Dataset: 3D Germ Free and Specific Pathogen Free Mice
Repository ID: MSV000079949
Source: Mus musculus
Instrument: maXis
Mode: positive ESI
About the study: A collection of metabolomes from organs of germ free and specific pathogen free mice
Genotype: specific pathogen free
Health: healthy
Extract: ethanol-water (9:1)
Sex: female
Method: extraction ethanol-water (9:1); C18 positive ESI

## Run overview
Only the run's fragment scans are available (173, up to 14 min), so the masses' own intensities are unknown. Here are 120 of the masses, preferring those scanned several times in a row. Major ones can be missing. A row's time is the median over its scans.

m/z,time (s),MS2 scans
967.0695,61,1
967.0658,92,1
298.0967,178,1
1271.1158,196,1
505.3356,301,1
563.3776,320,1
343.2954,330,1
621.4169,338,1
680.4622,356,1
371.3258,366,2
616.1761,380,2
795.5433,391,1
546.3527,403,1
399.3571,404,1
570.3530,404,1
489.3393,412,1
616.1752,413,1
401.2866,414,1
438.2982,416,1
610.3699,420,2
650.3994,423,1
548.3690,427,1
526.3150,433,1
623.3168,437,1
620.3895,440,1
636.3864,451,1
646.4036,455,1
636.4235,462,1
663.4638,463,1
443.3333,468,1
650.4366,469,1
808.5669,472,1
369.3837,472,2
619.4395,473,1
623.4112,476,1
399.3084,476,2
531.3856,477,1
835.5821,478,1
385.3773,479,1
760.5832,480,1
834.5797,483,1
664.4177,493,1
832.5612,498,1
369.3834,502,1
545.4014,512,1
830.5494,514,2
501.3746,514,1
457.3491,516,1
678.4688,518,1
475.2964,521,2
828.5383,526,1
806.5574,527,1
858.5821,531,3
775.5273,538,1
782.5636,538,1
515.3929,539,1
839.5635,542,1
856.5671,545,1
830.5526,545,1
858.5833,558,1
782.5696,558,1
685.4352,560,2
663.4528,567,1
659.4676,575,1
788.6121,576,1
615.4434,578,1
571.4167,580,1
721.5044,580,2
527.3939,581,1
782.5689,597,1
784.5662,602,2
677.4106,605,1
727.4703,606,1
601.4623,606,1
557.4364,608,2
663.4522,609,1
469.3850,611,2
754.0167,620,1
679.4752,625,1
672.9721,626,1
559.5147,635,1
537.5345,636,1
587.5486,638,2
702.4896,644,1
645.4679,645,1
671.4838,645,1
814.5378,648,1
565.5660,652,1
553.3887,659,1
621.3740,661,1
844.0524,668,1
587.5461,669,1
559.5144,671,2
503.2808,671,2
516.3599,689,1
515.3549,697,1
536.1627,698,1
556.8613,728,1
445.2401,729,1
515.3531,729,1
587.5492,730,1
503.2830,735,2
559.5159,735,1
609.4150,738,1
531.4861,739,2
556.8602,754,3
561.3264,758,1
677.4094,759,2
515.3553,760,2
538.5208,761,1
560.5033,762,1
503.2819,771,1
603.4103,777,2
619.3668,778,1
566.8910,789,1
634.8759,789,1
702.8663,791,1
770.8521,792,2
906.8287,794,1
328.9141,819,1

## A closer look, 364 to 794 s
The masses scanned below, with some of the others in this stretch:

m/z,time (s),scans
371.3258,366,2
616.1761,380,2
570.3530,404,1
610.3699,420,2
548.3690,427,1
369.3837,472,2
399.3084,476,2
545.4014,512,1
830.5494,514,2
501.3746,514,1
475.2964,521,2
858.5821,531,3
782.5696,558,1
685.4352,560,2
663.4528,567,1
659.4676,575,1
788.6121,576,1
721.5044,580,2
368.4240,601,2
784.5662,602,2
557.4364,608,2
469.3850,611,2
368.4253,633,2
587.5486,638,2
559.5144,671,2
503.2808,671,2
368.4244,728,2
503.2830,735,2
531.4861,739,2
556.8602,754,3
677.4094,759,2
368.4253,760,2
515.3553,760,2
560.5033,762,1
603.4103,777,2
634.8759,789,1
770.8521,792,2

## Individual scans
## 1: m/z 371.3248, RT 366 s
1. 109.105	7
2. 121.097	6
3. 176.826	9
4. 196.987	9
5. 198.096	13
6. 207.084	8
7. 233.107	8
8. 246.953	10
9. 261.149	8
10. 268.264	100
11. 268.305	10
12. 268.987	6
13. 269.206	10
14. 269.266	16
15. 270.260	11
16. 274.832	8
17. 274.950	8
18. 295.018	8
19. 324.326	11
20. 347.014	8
The ion is C21H43N2O3+. This scan alone may not settle the call. Estimated probability 0.93.
Peak assignments: 121.097 C4H13N2O2+; 268.264 C17H34NO+ (C4H9NO2 lost)

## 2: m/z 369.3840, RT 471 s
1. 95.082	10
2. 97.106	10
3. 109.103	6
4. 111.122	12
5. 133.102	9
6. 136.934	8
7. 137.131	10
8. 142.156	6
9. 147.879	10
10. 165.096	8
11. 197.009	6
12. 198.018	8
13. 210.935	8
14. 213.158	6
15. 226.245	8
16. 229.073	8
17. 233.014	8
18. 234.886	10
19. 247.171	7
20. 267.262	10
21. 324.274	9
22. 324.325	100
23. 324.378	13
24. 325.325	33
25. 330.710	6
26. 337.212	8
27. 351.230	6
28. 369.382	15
Ion formula probably C23H49N2O+. Estimated probability 0.85.
Peak assignments: 133.102 C10H13+; 324.325 C21H42NO+ (C2H7N lost); 369.382 C23H49N2O+ (precursor)
Structure candidates for C23H48N2O [M+H]+, most likely first: Stearamidopropyl dimethylamine, CCCCCCCCCCCCCCCCCC(=O)NCCCN(C)C, p=46%; N-[3-(dimethylamino)propyl]-16-methylheptadecanamide, CC(C)CCCCCCCCCCCCCCC(=O)NCCCN(C)C, p=17%; N-[1-(dimethylamino)propan-2-yl]octadecanamide, CCCCCCCCCCCCCCCCCC(=O)NC(C)CN(C)C, p=3%; not listed, p=34%

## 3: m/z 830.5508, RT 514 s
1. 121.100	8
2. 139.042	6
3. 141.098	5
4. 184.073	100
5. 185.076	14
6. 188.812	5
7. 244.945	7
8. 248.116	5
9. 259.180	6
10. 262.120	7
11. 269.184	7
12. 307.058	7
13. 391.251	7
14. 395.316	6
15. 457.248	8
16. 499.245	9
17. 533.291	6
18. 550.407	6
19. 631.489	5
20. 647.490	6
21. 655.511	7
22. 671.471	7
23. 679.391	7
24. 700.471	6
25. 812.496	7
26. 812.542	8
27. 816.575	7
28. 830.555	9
Ion formula probably C44H81NO11P+. Estimated probability 0.89.
Peak assignments: 184.073 C5H15NO4P+; 262.120 C11H21NO4P+; 307.058 C11H16O8P+; 395.316 C24H43O4+; 499.245 C25H40O8P+; 647.490 C39H67O7+ (C5H14NO4P lost); 655.511 C38H71O8+ (C6H10NO3P lost); 700.471 C41H67NO6P+; 812.542 C44H79NO10P+ (H2O lost); 830.555 C44H81NO11P+ (precursor)

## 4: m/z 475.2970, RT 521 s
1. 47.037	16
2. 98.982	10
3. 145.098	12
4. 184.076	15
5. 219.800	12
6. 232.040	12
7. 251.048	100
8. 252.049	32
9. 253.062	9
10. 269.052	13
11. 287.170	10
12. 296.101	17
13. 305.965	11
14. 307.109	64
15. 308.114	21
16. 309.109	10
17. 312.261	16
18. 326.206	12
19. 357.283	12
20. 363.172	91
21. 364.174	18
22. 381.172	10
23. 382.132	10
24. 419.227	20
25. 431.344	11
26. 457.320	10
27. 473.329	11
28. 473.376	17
The ion is C28H44O4P+.

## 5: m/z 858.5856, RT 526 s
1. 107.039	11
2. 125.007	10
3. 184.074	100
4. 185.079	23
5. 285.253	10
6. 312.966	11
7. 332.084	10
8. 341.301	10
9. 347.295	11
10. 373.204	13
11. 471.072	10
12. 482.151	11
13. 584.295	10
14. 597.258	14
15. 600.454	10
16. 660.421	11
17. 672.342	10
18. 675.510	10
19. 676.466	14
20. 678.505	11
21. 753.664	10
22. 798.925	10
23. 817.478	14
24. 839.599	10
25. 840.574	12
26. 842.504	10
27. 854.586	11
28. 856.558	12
Ion C46H85NO11P+, likely [M+H]+ of C46H84NO11P; structure open. Estimated probability 0.74. Likely class: Glycerophospholipids.
Peak assignments: 184.074 C5H15NO4P+; 347.295 C23H39O2+; 373.204 C25H27NO2+•; 660.421 C34H63NO9P+ (C12H22O2 lost); 675.510 C41H72O5P+ (C5H13NO6 lost); 840.574 C46H83NO10P+ (H2O lost)

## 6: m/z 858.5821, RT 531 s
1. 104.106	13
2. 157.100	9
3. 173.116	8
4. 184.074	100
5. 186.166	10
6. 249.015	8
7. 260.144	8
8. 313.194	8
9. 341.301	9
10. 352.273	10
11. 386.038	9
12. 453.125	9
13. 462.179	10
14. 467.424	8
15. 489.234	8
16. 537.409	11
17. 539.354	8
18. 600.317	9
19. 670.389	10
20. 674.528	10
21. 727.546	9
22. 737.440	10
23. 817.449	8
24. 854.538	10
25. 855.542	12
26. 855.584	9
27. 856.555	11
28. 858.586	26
Ion formula probably C46H85NO11P+. Estimated probability 0.81. Likely class: Glycerophospholipids.
Peak assignments: 157.100 C12H13+; 184.074 C5H15NO4P+; 249.015 C8H10O7P+; 260.144 C19H18N+; 467.424 C33H55O+; 537.409 C32H58O4P+; 674.528 C41H73NO4P+ (C5H12O7 lost); 858.586 C46H85NO11P+ (precursor)

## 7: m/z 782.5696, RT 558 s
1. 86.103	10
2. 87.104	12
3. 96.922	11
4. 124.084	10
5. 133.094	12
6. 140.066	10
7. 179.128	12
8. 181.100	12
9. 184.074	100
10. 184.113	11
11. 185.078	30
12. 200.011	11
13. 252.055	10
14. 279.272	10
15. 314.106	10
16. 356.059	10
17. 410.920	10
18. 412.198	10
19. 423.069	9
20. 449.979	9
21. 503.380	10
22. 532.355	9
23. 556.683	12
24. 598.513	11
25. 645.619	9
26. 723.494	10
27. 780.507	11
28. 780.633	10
Ion C44H81NO8P+, likely [M+H]+ of C44H80NO8P; structure open. Estimated probability 0.79. Likely class: Glycerophospholipids.
Peak assignments: 179.128 C8H19O4+; 181.100 C7H18O3P+; 184.074 C5H15NO4P+; 184.113 C13H14N+; 200.011 C7H7NO4P+; 314.106 C18H19O3P+•; 645.619 C43H81O3+ (CNO5P lost); 723.494 C41H72O8P+ (C3H9N lost)

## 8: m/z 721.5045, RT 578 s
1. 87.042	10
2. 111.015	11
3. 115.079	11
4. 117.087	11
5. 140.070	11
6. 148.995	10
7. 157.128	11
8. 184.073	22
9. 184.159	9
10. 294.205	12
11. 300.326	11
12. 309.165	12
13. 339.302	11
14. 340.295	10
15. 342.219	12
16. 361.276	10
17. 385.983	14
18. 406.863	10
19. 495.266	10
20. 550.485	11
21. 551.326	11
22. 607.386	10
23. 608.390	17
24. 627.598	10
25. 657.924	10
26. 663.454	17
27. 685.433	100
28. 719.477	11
Ion formula probably C44H70N2O4P+. This ion alone may not settle the call. Much of the strong signal is not assigned to this ion.

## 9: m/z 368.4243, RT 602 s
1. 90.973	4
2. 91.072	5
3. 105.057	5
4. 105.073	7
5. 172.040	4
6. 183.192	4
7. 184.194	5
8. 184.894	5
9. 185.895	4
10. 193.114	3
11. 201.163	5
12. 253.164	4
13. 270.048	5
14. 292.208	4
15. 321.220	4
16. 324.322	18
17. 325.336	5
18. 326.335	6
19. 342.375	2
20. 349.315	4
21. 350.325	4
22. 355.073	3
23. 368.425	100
Ion formula probably C25H54N+. This scan alone may not settle the call.

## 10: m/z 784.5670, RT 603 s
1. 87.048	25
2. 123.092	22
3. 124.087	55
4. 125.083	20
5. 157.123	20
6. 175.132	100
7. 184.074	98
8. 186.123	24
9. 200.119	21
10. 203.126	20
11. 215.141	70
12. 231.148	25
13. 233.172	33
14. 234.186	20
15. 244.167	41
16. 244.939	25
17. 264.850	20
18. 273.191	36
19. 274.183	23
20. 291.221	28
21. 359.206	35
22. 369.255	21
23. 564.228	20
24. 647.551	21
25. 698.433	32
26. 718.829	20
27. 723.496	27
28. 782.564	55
Low-mass fragments fit 157.123 C9H17O2+, 123.092 C7H11N2+.

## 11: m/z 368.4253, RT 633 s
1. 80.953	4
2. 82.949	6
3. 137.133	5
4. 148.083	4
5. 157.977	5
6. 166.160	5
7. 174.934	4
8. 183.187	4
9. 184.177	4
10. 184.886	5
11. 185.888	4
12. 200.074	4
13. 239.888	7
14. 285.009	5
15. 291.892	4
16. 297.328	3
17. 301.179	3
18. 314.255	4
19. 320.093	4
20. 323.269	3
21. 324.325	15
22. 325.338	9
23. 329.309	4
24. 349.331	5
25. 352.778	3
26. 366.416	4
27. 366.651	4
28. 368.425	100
Ion formula probably C25H54N+. This scan alone may not settle the call.

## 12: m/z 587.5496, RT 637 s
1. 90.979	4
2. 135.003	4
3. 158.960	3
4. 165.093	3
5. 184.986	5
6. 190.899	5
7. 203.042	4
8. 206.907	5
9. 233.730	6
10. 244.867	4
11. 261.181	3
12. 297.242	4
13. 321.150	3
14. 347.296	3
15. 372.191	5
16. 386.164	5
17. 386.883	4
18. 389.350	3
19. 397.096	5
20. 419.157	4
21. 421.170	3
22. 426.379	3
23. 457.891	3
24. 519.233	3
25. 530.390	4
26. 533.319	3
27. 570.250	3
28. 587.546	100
Ion formula probably C36H72N2NaO2+. This ion alone may not settle the call.

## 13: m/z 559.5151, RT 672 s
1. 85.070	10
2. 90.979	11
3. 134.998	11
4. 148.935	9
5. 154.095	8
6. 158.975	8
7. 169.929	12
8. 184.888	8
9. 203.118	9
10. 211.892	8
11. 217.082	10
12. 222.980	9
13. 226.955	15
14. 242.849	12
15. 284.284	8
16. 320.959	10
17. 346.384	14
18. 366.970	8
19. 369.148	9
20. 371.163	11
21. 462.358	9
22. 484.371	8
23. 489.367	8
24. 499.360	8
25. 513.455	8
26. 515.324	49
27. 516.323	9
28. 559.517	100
Ion formula probably C34H68N2NaO2+. This ion alone may not settle the call.

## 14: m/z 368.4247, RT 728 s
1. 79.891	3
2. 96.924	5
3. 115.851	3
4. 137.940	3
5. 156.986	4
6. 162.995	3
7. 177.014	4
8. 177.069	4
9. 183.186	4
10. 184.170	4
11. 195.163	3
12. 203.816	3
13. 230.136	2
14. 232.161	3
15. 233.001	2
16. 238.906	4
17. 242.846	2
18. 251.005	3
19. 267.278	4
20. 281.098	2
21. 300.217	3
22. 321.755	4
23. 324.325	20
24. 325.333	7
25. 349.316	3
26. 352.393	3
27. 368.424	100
Ion formula probably C25H54N+.

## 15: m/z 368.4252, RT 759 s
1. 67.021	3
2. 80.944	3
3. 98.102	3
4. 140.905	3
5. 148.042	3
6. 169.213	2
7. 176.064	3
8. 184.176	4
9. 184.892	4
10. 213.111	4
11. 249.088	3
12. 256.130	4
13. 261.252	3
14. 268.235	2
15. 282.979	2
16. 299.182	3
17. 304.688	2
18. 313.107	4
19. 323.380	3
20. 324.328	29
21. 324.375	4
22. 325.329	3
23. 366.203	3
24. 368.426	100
Ion formula probably C25H54N+. This scan alone may not settle the call.

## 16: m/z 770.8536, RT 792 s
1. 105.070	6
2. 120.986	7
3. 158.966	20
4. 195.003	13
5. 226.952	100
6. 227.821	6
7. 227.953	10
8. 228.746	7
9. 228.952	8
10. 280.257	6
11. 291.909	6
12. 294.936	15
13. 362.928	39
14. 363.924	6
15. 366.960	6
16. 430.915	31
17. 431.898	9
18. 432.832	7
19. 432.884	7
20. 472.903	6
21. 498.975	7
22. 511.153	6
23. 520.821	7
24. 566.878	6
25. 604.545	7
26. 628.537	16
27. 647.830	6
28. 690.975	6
Likely salt cluster ion. This scan alone may not settle the call. Estimated probability 0.88.

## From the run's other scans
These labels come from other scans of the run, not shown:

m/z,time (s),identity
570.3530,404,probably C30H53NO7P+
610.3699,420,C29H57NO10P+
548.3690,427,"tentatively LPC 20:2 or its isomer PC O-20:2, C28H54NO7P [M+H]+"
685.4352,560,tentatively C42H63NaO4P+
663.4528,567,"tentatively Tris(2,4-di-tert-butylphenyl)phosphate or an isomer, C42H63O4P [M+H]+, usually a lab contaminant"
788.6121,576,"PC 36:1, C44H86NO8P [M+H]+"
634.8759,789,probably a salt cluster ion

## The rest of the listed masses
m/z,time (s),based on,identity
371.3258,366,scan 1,probably C21H43N2O3+
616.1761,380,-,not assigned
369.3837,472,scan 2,tentatively C23H49N2O+
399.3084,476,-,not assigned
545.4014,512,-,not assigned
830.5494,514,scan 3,tentatively C44H81NO11P+
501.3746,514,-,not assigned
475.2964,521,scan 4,probably C28H44O4P+
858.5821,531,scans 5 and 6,probably C46H84NO11P [M+H]+
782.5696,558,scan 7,probably C44H80NO8P [M+H]+
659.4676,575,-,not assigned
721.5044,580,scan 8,tentatively C44H70N2O4P+ (the spectrum may be mixed)
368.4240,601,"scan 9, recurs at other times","tentatively C25H54N+ (perhaps background, or a peak's tail)"
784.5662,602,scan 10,not assigned
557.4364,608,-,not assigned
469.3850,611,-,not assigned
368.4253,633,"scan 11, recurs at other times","tentatively C25H54N+ (perhaps background, or a peak's tail)"
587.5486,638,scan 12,tentatively C36H72N2NaO2+
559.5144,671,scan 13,tentatively C34H68N2NaO2+
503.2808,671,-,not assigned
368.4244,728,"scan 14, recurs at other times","tentatively C25H54N+ (perhaps background, or a peak's tail)"
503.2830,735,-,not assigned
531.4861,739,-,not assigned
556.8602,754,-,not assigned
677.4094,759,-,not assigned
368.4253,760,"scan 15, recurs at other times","tentatively C25H54N+ (perhaps background, or a peak's tail)"
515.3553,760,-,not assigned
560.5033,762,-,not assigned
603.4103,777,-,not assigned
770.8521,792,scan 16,probably a salt cluster ion